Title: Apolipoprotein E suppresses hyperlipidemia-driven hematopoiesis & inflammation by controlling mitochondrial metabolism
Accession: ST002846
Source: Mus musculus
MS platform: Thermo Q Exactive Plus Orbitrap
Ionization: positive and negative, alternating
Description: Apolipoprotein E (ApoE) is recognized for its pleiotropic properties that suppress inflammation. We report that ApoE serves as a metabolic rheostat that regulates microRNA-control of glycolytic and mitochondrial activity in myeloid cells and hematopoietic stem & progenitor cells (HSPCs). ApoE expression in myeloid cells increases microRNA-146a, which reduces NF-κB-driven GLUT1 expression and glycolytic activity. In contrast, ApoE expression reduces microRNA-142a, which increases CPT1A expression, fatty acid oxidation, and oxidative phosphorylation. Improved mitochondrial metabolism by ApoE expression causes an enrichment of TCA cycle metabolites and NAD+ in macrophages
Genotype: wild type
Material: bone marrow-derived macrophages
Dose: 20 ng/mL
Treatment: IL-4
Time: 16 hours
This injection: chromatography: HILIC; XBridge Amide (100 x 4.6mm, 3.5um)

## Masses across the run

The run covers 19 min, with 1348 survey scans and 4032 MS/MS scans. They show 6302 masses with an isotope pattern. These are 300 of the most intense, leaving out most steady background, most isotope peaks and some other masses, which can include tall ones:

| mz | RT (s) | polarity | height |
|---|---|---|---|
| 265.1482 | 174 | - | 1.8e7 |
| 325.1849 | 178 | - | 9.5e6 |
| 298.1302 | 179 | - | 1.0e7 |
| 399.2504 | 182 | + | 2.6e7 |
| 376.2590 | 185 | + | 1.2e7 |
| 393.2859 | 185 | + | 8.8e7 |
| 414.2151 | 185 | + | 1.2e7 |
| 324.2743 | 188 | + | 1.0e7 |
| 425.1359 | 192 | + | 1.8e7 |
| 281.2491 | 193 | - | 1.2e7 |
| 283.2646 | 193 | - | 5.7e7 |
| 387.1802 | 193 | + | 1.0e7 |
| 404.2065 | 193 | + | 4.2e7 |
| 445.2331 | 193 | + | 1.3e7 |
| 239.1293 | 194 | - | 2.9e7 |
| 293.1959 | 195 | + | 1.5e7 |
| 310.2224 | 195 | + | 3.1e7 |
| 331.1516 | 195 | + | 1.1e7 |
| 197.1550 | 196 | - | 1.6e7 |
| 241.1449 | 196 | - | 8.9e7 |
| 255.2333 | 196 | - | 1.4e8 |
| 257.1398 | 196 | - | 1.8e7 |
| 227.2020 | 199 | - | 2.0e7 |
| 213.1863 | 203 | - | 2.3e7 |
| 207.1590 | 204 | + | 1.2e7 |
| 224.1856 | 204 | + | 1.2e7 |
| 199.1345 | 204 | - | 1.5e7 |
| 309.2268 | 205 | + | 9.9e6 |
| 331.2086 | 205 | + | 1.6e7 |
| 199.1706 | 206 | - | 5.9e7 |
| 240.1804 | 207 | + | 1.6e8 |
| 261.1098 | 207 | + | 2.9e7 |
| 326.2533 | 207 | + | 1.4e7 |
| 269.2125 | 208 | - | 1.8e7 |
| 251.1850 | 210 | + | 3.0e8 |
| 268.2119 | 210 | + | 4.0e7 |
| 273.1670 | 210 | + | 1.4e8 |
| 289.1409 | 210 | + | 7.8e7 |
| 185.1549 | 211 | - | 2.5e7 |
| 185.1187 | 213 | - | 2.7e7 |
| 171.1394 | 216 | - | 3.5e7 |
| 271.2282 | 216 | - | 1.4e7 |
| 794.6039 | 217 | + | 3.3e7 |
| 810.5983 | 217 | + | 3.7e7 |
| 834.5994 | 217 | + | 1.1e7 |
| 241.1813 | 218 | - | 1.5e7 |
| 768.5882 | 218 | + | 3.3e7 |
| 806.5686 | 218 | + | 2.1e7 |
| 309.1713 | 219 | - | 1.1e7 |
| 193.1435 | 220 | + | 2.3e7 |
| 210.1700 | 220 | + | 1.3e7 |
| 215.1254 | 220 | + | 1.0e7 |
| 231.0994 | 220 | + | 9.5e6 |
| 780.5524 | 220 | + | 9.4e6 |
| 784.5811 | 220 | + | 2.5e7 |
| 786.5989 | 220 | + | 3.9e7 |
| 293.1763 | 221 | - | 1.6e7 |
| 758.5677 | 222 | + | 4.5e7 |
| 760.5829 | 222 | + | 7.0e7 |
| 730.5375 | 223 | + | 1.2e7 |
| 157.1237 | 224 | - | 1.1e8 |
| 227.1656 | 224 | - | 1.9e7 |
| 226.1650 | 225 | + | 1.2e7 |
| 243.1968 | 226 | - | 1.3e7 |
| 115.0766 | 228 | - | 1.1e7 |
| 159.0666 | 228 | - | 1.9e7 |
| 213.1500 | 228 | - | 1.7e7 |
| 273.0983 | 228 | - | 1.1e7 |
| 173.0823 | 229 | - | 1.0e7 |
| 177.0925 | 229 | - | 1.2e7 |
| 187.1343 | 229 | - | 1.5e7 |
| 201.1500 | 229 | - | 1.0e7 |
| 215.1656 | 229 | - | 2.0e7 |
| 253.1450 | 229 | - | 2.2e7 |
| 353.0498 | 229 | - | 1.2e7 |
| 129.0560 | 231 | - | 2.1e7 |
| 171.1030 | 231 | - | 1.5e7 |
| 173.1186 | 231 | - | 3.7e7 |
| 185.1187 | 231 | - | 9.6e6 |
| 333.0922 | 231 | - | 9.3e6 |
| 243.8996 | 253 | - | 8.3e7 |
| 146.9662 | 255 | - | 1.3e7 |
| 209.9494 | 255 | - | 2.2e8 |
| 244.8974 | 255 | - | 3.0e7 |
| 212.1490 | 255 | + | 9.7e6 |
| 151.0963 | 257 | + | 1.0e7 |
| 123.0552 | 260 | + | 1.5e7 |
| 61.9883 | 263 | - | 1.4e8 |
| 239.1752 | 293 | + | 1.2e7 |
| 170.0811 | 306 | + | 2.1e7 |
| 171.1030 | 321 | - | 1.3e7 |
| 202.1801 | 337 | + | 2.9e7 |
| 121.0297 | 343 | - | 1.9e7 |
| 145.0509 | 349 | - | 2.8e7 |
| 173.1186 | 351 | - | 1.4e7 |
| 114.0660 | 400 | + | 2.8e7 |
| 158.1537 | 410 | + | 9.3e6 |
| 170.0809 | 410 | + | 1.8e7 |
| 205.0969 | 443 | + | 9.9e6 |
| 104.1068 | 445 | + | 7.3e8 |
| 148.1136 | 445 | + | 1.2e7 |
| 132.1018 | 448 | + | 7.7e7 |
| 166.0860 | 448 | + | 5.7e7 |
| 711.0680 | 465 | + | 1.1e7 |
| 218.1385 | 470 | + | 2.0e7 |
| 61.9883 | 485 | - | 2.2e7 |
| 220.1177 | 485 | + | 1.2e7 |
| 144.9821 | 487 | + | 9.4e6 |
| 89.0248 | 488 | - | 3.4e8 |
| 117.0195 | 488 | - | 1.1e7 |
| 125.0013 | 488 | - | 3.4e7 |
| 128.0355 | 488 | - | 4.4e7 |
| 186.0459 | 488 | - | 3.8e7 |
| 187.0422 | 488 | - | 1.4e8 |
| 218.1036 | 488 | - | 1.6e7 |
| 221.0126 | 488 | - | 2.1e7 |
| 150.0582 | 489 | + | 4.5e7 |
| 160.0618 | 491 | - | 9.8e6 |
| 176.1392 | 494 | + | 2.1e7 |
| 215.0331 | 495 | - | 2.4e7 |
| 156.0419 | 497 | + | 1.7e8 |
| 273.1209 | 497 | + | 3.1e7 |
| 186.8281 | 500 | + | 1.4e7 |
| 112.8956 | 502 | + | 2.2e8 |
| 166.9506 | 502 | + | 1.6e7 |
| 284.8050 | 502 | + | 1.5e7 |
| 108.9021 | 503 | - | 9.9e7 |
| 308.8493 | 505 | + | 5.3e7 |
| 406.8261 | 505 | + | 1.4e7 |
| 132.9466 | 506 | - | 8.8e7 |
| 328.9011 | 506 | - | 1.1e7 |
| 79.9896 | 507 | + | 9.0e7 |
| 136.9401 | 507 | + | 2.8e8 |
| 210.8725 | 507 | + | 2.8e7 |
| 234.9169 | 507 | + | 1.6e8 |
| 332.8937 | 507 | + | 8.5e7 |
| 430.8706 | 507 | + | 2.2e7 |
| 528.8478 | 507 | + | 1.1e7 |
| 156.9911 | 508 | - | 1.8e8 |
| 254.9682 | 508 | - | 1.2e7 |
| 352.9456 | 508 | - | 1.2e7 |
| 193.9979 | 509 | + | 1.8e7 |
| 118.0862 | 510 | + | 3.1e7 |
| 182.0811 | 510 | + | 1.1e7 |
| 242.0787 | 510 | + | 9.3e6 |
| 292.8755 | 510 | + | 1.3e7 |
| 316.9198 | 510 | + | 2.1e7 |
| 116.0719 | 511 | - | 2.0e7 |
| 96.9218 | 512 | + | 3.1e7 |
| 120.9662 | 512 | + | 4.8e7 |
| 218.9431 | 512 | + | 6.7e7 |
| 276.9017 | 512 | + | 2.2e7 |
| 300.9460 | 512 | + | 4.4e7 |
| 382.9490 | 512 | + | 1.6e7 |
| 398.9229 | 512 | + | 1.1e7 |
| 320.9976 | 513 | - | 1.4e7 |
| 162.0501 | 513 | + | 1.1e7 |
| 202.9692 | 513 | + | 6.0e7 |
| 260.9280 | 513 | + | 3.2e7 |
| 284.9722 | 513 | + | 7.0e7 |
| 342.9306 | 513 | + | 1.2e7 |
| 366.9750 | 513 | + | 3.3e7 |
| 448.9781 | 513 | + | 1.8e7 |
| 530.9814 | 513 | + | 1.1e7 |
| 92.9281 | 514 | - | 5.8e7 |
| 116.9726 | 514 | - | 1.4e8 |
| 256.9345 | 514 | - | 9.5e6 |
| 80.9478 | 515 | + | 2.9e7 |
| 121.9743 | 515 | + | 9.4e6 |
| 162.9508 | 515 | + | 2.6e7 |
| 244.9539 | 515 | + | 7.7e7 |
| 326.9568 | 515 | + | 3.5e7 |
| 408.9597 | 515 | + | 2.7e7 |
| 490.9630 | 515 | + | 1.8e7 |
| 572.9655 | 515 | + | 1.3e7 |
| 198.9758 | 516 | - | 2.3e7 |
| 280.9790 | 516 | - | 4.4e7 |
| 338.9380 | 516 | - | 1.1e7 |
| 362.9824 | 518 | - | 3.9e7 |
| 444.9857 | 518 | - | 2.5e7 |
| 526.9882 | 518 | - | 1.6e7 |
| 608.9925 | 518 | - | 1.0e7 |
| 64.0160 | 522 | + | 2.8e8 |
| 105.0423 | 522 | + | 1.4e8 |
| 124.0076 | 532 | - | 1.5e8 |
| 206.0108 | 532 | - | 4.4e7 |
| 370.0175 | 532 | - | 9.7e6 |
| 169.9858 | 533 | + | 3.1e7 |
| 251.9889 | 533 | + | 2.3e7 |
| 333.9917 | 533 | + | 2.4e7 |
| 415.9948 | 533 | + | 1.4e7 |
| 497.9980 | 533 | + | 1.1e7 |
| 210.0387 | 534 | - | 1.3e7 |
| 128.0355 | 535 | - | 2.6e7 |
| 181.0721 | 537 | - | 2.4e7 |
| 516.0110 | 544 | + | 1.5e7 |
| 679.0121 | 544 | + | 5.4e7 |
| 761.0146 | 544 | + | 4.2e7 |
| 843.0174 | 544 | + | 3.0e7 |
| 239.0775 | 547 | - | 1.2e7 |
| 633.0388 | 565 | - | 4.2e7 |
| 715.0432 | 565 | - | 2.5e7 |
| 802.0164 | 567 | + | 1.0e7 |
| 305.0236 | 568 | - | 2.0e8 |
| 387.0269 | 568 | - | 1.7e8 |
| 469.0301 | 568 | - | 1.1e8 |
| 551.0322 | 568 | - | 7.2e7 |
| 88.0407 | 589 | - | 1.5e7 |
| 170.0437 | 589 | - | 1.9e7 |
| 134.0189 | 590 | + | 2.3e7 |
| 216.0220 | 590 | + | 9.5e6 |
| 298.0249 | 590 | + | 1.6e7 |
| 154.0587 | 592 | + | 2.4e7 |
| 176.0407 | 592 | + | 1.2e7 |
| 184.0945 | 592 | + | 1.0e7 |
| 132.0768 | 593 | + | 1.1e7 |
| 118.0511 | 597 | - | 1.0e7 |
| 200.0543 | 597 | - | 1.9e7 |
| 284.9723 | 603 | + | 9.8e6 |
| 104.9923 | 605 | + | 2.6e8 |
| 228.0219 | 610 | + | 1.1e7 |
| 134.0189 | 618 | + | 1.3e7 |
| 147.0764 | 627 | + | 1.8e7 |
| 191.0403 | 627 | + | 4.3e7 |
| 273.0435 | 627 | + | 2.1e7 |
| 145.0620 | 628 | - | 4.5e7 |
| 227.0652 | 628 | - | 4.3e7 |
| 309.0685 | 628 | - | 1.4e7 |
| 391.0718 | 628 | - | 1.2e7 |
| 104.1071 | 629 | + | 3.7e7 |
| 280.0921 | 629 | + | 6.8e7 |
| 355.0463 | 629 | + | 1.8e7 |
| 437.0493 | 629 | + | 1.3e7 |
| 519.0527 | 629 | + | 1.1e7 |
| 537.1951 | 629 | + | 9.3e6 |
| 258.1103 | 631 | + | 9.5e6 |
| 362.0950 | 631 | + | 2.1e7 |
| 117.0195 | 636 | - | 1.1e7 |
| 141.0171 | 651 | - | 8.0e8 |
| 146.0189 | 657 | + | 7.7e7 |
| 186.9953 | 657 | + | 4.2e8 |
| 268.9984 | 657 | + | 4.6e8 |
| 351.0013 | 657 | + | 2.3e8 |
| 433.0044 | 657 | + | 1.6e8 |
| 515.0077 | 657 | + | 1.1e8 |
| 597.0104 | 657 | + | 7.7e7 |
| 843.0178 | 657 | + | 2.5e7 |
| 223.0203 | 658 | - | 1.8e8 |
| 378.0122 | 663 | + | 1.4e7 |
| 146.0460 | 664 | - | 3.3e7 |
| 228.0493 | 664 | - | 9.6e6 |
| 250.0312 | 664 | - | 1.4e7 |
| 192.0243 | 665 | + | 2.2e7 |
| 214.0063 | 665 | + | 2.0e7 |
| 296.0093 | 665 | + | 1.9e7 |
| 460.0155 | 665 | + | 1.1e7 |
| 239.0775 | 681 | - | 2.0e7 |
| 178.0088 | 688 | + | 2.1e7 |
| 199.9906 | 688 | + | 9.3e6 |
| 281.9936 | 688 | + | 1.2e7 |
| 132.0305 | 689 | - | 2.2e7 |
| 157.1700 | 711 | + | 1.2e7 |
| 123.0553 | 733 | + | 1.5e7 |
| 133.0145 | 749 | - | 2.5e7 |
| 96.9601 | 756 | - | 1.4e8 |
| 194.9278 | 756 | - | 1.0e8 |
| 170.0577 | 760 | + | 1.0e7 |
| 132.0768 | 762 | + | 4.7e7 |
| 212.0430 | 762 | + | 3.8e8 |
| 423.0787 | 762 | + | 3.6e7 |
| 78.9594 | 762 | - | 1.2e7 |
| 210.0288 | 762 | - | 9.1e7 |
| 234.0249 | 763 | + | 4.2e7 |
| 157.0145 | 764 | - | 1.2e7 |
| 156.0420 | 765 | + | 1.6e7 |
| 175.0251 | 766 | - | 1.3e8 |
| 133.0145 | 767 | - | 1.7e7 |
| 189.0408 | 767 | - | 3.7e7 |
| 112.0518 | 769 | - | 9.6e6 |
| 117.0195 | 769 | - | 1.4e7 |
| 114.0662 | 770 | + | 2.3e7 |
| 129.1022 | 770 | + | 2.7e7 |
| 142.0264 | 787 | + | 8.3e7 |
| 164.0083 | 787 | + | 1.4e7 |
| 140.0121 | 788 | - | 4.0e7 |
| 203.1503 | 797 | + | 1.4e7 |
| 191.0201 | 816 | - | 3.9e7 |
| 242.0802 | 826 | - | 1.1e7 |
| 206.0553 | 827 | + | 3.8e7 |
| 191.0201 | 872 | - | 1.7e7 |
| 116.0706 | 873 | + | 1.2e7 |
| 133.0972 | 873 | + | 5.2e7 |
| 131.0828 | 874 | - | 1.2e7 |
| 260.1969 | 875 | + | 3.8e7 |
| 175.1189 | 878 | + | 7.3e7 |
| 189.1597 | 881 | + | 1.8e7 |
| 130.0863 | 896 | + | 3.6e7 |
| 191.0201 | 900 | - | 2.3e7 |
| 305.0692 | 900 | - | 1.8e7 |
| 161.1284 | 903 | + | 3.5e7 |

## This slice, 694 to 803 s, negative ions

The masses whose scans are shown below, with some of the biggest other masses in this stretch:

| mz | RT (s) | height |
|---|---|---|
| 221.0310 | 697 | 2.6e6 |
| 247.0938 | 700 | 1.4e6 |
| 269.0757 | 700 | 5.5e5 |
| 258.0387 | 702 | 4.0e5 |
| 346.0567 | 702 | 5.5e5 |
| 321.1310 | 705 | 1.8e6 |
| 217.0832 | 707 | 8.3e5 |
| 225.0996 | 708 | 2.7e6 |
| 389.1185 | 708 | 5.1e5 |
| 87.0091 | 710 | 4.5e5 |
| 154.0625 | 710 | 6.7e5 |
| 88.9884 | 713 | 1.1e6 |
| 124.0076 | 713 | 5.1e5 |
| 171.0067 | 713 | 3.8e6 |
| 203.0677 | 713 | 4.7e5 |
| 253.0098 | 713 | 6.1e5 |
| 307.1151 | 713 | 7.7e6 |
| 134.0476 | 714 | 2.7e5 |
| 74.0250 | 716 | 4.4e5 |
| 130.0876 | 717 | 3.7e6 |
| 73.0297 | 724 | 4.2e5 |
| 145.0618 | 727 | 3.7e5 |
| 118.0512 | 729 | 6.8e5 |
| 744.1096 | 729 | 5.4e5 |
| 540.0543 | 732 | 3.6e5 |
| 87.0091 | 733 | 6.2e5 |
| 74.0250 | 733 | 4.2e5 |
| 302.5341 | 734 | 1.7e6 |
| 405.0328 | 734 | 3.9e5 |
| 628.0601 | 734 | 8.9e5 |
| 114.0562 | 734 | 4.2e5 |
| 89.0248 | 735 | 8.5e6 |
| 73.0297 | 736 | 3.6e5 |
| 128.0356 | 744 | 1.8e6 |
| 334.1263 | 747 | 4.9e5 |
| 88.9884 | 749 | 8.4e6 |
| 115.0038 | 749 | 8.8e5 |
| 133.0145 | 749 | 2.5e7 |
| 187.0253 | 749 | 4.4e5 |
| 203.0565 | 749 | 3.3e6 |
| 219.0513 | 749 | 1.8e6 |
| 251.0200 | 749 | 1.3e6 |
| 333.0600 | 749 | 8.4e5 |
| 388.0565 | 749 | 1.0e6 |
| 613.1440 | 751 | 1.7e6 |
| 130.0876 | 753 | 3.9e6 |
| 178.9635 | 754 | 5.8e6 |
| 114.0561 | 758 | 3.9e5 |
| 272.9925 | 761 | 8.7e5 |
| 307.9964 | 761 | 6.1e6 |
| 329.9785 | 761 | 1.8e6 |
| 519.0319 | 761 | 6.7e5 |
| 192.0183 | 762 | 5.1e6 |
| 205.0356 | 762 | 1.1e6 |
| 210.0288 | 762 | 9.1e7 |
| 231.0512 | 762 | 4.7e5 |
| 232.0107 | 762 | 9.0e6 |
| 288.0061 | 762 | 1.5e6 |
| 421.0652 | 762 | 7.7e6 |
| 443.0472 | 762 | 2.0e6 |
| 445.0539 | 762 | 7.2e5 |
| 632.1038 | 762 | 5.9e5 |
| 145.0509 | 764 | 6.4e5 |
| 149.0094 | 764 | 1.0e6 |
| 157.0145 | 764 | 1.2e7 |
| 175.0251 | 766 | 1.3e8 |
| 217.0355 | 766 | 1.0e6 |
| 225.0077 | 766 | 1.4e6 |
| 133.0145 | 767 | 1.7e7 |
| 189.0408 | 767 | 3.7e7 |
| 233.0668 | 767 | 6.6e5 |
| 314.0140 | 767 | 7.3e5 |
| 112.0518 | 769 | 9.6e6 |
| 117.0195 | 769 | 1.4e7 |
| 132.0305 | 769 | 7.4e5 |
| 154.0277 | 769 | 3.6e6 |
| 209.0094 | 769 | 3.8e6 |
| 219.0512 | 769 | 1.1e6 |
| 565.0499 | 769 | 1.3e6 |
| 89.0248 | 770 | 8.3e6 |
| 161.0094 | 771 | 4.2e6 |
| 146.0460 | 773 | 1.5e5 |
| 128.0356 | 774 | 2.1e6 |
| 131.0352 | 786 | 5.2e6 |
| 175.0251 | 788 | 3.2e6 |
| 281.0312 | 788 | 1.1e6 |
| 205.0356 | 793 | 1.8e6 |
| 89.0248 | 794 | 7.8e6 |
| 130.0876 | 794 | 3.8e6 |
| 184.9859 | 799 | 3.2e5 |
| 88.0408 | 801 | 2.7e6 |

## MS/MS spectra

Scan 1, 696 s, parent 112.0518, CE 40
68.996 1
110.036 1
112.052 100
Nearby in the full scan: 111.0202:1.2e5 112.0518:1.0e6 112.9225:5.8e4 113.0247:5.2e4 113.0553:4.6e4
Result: Ion C4H6N3O-, likely [M-H]- of C4H7N3O; structure open.

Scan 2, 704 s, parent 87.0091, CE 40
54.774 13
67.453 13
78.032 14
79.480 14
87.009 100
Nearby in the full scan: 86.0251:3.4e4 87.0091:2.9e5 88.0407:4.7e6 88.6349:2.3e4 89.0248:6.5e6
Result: Best ion formula, uncertain: C3H3O3-. A better scan would help confirm this.

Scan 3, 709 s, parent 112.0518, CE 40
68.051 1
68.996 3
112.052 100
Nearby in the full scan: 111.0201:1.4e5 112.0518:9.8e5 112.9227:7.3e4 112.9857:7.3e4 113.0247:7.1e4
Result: Ion C4H6N3O-, likely [M-H]- of C4H7N3O; structure open.

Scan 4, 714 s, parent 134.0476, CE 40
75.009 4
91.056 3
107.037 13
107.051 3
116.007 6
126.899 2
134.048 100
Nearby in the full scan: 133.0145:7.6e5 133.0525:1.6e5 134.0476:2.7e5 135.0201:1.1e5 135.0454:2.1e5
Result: The ion is C5H4N5-.

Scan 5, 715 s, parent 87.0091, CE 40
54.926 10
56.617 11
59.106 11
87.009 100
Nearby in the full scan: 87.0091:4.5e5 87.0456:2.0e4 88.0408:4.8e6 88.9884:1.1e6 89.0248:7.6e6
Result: Best ion formula, uncertain: C3H3O3-. May be an in-source fragment.

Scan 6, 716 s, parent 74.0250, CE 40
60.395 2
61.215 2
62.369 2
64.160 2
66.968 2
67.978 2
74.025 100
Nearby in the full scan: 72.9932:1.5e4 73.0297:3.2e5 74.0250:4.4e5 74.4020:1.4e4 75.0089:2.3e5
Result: The ion is C2H4NO2-. May be an in-source fragment.

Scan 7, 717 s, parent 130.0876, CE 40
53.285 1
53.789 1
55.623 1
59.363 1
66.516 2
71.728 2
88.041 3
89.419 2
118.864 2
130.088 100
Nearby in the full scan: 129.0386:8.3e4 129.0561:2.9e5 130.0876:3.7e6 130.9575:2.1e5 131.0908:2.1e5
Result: The ion is C6H12NO2-. A better scan would help confirm this.

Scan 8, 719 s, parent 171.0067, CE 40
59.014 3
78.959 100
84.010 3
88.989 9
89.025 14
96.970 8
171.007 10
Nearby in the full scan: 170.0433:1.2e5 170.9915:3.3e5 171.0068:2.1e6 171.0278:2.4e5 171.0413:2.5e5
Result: Ion C3H8O6P-, likely [M-H]- of C3H9O6P; structure open.
Candidates for C3H9O6P [M-H]-, with the chance of each:
18% Glycerol 3-phosphate, O=P(O)(O)OCC(O)CO
11% 1,1-dihydroxypropan-2-yl dihydrogen phosphate, CC(OP(=O)(O)O)C(O)O
8% Glycerol 2-phosphate, O=P(O)(O)OC(CO)CO
5% 1,2-dihydroxypropyl dihydrogen phosphate, CC(O)C(O)OP(=O)(O)O
4% 2-hydroperoxypropyl dihydrogen phosphate, CC(COP(=O)(O)O)OO
54% not listed
Peaks:
171.007: C3H8O6P- (precursor)
96.970: H2O4P- (C3H6O2 lost)
89.025: C3H5O3- (H3O3P lost)
78.959: O3P- (C3H8O3 lost)

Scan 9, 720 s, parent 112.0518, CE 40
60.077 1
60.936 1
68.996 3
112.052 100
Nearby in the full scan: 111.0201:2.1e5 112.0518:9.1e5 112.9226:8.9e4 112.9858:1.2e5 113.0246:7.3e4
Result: Ion C4H6N3O-, likely [M-H]- of C4H7N3O; structure open.

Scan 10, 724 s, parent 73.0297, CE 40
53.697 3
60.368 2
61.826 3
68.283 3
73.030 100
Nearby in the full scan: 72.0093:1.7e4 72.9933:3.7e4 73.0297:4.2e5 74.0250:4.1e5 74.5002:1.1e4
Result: Best ion formula, uncertain: C3H5O2-. A better scan would help confirm this.

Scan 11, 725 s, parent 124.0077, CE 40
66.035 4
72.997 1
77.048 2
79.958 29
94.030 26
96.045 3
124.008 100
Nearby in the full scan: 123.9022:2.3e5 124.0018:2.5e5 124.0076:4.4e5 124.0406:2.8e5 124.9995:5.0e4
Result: [M-H]- of C2H7NO3S; probably Taurine, NCCS(=O)(=O)O or a near isomer. The spectrum may be mixed.

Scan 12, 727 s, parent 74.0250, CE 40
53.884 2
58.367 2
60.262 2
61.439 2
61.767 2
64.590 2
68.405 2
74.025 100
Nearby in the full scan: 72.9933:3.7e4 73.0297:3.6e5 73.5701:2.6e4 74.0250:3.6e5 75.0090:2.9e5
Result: The ion is C2H4NO2-. May be an in-source fragment.

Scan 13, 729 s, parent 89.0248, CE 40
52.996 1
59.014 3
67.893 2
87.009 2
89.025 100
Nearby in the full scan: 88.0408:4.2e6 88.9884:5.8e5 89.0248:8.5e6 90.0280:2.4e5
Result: The ion is C3H5O3-. May be an in-source fragment.

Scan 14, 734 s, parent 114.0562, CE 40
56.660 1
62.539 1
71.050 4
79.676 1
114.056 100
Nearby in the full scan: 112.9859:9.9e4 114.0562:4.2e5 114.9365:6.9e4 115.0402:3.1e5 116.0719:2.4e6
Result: The ion is C5H8NO2-. A better scan would help confirm this.

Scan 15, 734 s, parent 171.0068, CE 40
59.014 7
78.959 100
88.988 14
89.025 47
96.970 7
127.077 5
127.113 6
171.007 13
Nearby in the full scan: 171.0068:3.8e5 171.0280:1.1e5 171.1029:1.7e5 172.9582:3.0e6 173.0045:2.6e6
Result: Ion C3H8O6P-, likely [M-H]- of C3H9O6P; structure open. The spectrum may be mixed.
Candidates for C3H9O6P [M-H]-, with the chance of each:
18% Glycerol 3-phosphate, O=P(O)(O)OCC(O)CO
11% 1,1-dihydroxypropan-2-yl dihydrogen phosphate, CC(OP(=O)(O)O)C(O)O
8% Glycerol 2-phosphate, O=P(O)(O)OC(CO)CO
5% 1,2-dihydroxypropyl dihydrogen phosphate, CC(O)C(O)OP(=O)(O)O
4% 2-hydroperoxypropyl dihydrogen phosphate, CC(COP(=O)(O)O)OO
54% not listed
Peaks:
171.007: C3H8O6P- (precursor)
96.970: H2O4P- (C3H6O2 lost)
89.025: C3H5O3- (H3O3P lost)
78.959: O3P- (C3H8O3 lost)
59.014: C2H3O2- (CH5O4P lost)

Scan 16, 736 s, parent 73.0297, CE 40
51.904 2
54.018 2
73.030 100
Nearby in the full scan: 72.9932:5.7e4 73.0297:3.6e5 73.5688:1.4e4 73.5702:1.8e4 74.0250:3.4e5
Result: Best ion formula, uncertain: C3H5O2-. A better scan would help confirm this.

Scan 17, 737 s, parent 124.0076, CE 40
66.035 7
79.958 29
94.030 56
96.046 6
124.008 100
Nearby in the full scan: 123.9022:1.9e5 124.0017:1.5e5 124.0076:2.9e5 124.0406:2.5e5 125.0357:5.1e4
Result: The ion is C2H6NO3S-. The spectrum may be mixed.

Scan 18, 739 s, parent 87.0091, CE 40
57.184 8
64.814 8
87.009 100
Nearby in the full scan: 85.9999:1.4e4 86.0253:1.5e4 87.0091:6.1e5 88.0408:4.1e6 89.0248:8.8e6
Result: Best ion formula, uncertain: C3H3O3-. A better scan would help confirm this.

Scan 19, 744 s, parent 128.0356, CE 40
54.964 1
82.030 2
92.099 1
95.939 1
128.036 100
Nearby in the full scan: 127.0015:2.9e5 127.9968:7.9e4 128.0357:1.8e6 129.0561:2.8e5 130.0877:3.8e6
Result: The ion is C5H6NO3-.

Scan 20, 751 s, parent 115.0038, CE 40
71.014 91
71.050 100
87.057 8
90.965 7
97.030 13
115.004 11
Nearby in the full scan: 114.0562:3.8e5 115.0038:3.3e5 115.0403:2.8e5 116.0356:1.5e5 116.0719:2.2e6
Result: Ion C4H3O4-, likely [M-H]- of C4H4O4; structure open. The spectrum may be mixed.

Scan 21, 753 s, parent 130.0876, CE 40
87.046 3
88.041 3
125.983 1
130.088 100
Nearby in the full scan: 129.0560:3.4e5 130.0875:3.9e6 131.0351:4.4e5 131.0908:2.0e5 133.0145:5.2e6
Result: Ion C6H12NO2-, likely [M-H]- of C6H13NO2; structure open.
Peaks:
130.088: C6H12NO2- (precursor)
88.041: C3H6NO2- (C3H6 lost)
87.046: C4H7O2- (C2H5N lost)

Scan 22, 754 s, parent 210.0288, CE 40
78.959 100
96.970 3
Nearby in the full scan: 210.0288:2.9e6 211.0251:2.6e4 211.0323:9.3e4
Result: [M-H]- of C4H10N3O5P, probably Phosphocreatine, CN(CC(=O)O)C(=N)NP(=O)(O)O. Likely class: Carboxylic acids and derivatives.
Candidates for C4H10N3O5P [M-H]-, with the chance of each:
75% Phosphocreatine, CN(CC(=O)O)C(=N)NP(=O)(O)O
25% not listed
Peaks:
78.959: O3P- metaphosphate

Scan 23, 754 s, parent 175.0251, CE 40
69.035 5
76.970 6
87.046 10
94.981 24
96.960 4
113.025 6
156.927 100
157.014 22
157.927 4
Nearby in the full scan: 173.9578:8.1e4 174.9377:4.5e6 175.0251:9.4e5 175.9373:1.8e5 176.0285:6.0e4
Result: The ion is C6H7O6-. Some main peaks are unassigned, so the spectrum may be mixed. The spectrum may be mixed.

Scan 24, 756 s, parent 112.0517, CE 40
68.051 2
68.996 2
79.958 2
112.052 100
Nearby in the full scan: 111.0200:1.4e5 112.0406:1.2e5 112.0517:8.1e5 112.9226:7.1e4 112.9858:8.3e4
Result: The ion is C4H6N3O-. A better scan would help confirm this.

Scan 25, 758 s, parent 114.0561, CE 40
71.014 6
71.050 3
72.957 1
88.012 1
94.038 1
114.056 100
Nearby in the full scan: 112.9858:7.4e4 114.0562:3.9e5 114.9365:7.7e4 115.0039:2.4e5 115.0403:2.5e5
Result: Ion C5H8NO2-, likely [M-H]- of C5H9NO2; structure open.
Peaks:
114.056: C5H8NO2- (precursor)
71.050: C4H7O- (HNCO lost)
71.014: C3H3O2- (C2H5N lost)

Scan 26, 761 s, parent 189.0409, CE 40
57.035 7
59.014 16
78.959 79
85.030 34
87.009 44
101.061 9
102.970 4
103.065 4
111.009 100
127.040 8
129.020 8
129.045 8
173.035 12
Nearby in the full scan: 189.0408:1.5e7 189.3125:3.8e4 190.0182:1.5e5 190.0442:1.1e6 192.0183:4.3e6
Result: [M-H]- of C7H10O6, probably 2-hydroxy-2-(2-hydroxyprop-2-enyl)butanedioic acid, C=C(O)CC(O)(CC(=O)O)C(=O)O.
Candidates for C7H10O6 [M-H]-, with the chance of each:
70% 2-hydroxy-2-(2-hydroxyprop-2-enyl)butanedioic acid, C=C(O)CC(O)(CC(=O)O)C(=O)O
30% not listed
Peaks:
129.020: C5H5O4- (C2H4O2 lost)
127.040: C6H7O3- (CH2O3 lost)
111.009: C5H3O3- (C2H6O3 lost)
101.061: C5H9O2- (C2O4 lost)
87.009: C3H3O3- (C4H6O3 lost)
85.030: C4H5O2- (C3H4O4 lost)
59.014: C2H3O2- acetate or sugar cross-ring ion
57.035: C3H5O- (C4H4O5 lost)

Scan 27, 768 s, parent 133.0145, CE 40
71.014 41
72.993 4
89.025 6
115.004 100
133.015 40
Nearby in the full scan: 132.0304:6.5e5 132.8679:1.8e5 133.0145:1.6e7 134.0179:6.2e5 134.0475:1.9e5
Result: [M-H]- of C4H6O5, probably Malic acid, O=C(O)CC(O)C(=O)O. Likely class: Hydroxy acids and derivatives.
Candidates for C4H6O5 [M-H]-, with the chance of each:
83% Malic acid, O=C(O)CC(O)C(=O)O
3% 2,3-dihydroxy-4-oxobutanoic acid, O=CC(O)C(O)C(=O)O
14% not listed
Peaks:
133.015: C4H5O5- (precursor)
115.004: C4H3O4- (H2O lost)
89.025: C3H5O3- (CO2 lost)
71.014: C3H3O2- (CH2O3 lost)

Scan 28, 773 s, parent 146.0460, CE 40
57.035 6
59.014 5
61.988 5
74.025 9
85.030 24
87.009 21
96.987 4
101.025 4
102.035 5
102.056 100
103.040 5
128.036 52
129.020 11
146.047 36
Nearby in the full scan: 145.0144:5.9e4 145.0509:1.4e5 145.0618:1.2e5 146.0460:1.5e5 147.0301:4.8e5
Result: [M-H]- of C5H9NO4; best candidate, uncertain: glutamic acid, NC(CCC(=O)O)C(=O)O. Likely class: Carboxylic acids and derivatives.
Candidates for C5H9NO4 [M-H]-, with the chance of each:
70% glutamic acid, NC(CCC(=O)O)C(=O)O
30% not listed
Peaks:
146.047: C5H8NO4- (precursor)
129.020: C5H5O4- (NH3 lost)
128.036: C5H6NO3- (H2O lost)
103.040: C4H7O3- (HNCO lost)
102.056: C4H8NO2- (CO2 lost)
101.025: C4H5O3- (CH3NO lost)
87.009: C3H3O3- (C2H5NO lost)
85.030: C4H5O2- (CH3NO2 lost)
74.025: C2H4NO2- (C3H4O2 lost)
59.014: C2H3O2- (C3H5NO2 lost)
57.035: C3H5O- (C2H3NO3 lost)

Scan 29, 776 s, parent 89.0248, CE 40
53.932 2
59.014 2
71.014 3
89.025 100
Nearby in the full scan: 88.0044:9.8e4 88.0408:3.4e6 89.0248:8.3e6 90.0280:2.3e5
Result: Ion C3H5O3-, likely [M-H]- of C3H6O3; structure open.
Candidates for C3H6O3 [M-H]-, with the chance of each:
25% 2-(hydroxymethyl)oxiran-2-ol, OCC1(O)CO1
12% 3-(hydroxymethyl)oxiran-2-ol, OCC1OC1O
11% Glyceraldehyde, O=CC(O)CO
52% not listed
Peaks:
89.025: C3H5O3- (precursor)
71.014: C3H3O2- (H2O lost)
59.014: C2H3O2- (CH2O lost)

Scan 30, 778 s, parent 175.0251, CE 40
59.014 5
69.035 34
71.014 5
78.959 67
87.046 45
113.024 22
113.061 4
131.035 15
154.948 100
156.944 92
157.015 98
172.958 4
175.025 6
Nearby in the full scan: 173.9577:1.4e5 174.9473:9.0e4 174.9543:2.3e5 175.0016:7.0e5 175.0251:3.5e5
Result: The ion is C6H7O6-. Some main peaks are unassigned, so the spectrum may be mixed. The spectrum may be mixed.

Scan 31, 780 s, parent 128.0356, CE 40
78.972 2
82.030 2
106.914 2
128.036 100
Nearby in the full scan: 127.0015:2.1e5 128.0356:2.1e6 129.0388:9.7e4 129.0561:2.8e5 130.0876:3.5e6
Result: The ion is C5H6NO3-.

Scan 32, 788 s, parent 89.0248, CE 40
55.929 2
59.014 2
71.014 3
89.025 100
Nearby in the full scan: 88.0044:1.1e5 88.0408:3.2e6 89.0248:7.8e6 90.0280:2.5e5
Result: Ion C3H5O3-, likely [M-H]- of C3H6O3; structure open.
Candidates for C3H6O3 [M-H]-, with the chance of each:
24% 3-(hydroxymethyl)oxiran-2-ol, OCC1OC1O
12% 2-(hydroxymethyl)oxiran-2-ol, OCC1(O)CO1
11% Glyceraldehyde, O=CC(O)CO
53% not listed
Peaks:
89.025: C3H5O3- (precursor)
71.014: C3H3O2- (H2O lost)
59.014: C2H3O2- (CH2O lost)

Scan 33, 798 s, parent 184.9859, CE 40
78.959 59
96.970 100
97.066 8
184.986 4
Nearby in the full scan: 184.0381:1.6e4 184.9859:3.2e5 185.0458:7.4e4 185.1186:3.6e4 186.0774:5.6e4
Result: Reads as inorganic or metal-containing ion.

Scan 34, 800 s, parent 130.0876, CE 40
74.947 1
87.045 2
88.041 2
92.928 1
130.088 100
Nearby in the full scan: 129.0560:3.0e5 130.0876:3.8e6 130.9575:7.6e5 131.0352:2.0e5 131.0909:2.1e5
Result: Ion C6H12NO2-, likely [M-H]- of C6H13NO2; structure open.
Peaks:
130.088: C6H12NO2- (precursor)
88.041: C3H6NO2- (C3H6 lost)
87.045: C4H7O2- (C2H5N lost)

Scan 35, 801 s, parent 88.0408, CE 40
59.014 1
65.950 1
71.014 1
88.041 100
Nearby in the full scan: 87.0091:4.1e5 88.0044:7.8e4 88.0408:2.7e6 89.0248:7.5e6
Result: Ion C3H6NO2-, likely [M-H]- of C3H7NO2; structure open.
Candidates for C3H7NO2 [M-H]-, with the chance of each:
17% Alanine, CC(N)C(=O)O
83% not listed
Peaks:
88.041: C3H6NO2- (precursor)
71.014: C3H3O2- (NH3 lost)
59.014: C2H3O2- (CH3N lost)

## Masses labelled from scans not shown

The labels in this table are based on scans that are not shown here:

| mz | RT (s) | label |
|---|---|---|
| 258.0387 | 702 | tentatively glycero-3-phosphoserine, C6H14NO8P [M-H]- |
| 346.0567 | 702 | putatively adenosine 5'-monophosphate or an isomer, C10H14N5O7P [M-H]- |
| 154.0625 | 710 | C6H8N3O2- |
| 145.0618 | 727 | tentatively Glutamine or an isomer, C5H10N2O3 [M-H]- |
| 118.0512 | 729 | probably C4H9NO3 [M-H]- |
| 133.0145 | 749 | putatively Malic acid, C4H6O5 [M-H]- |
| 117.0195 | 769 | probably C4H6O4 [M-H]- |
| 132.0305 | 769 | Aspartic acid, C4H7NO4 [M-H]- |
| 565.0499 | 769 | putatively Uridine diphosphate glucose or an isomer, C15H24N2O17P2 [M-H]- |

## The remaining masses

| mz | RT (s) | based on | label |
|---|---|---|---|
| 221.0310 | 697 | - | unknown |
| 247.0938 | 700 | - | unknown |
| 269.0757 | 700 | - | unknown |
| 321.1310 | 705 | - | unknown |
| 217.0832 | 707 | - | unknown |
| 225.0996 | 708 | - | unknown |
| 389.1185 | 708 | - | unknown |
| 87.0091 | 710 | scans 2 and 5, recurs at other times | tentatively C3H3O3- (perhaps background, or a peak's tail) |
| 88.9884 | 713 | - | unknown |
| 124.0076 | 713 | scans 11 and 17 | likely Taurine or an isomer, C2H7NO3S [M-H]- (the spectrum may be mixed) |
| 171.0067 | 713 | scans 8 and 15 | probably C3H9O6P [M-H]- |
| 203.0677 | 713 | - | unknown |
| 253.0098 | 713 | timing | probably [M-H+CH3COONa]- of the molecule that gives 171.0067 (C3H9O6P) |
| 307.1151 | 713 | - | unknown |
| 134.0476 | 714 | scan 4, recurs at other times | probably C5H4N5- (perhaps background, or a peak's tail) |
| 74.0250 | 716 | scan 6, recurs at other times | probably C2H4NO2- (perhaps background, or a peak's tail) |
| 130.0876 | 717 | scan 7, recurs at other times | probably C6H12NO2- (perhaps background, or a peak's tail) |
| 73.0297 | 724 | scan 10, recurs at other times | tentatively C3H5O2- (perhaps background, or a peak's tail) |
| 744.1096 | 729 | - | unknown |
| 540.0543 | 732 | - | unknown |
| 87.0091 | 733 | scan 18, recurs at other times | tentatively C3H3O3- (perhaps background, or a peak's tail) |
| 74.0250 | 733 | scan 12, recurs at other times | probably C2H4NO2- (perhaps background, or a peak's tail) |
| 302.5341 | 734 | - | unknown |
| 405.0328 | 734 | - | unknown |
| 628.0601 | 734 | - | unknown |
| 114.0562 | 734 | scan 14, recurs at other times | probably C5H8NO2- (perhaps background, or a peak's tail) |
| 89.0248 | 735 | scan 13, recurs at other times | probably C3H5O3- (perhaps background, or a peak's tail) |
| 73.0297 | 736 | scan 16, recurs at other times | tentatively C3H5O2- (perhaps background, or a peak's tail) |
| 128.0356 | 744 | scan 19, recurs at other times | probably C5H6NO3- (perhaps background, or a peak's tail) |
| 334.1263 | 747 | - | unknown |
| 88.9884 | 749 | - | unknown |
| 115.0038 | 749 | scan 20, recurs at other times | probably C4H4O4 [M-H]- (the spectrum may be mixed) (perhaps background, or a peak's tail) |
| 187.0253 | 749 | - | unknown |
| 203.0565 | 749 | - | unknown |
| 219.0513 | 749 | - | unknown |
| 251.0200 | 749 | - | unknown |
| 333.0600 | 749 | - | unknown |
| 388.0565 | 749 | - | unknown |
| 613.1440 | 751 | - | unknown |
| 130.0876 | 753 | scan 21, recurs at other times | probably C6H13NO2 [M-H]- (perhaps background, or a peak's tail) |
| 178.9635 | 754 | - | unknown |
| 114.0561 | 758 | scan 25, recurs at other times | probably C5H9NO2 [M-H]- (perhaps background, or a peak's tail) |
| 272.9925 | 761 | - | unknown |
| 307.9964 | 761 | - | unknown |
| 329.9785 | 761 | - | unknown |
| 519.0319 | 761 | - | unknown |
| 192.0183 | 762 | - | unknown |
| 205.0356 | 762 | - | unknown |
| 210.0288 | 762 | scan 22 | likely Phosphocreatine, C4H10N3O5P [M-H]- |
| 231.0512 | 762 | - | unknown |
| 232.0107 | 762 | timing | probably [M+Na-2H]- of the molecule that gives 210.0288 (likely Phosphocreatine) |
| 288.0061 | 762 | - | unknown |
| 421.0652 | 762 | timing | probably [2M-H]- of the molecule that gives 210.0288 (likely Phosphocreatine) |
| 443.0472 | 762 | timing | probably [2M+Na-2H]- of the molecule that gives 210.0288 (likely Phosphocreatine) |
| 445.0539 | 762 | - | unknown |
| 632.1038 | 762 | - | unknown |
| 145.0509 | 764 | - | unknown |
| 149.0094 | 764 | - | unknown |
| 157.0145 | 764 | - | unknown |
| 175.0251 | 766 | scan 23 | probably C6H7O6- (the spectrum may be mixed) |
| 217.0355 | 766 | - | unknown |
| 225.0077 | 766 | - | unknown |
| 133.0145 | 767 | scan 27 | likely Malic acid, C4H6O5 [M-H]- |
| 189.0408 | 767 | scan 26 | likely 2-hydroxy-2-(2-hydroxyprop-2-enyl)butanedioic acid, C7H10O6 [M-H]- |
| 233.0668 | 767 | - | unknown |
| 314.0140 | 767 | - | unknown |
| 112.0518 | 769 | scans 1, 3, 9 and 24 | probably C4H7N3O [M-H]- |
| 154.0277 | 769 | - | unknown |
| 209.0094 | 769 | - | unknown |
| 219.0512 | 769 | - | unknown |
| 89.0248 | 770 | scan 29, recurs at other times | probably C3H6O3 [M-H]- (perhaps background, or a peak's tail) |
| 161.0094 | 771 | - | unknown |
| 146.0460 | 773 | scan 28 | tentatively glutamic acid, C5H9NO4 [M-H]- |
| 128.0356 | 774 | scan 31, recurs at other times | probably C5H6NO3- (perhaps background, or a peak's tail) |
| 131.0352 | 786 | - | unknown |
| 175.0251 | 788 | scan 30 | probably C6H7O6- (the spectrum may be mixed) |
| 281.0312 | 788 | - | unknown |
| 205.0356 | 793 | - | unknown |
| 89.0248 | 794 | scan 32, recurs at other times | probably C3H6O3 [M-H]- (perhaps background, or a peak's tail) |
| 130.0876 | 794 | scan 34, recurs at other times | probably C6H13NO2 [M-H]- (perhaps background, or a peak's tail) |
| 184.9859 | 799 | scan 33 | probably an inorganic or metal-containing ion |
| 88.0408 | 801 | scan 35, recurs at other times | probably C3H7NO2 [M-H]- (perhaps background, or a peak's tail) |

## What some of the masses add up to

- At 713 s, 2 masses probably come from one molecule, C3H9O6P: 171.0067 [M-H]- and 253.0098 [M-H+CH3COONa]-.
- At 762 s, 4 masses probably come from one molecule, likely Phosphocreatine (C4H10N3O5P): 210.0288 [M-H]-, 232.0107 [M+Na-2H]-, 421.0652 [2M-H]- and 443.0472 [2M+Na-2H]-.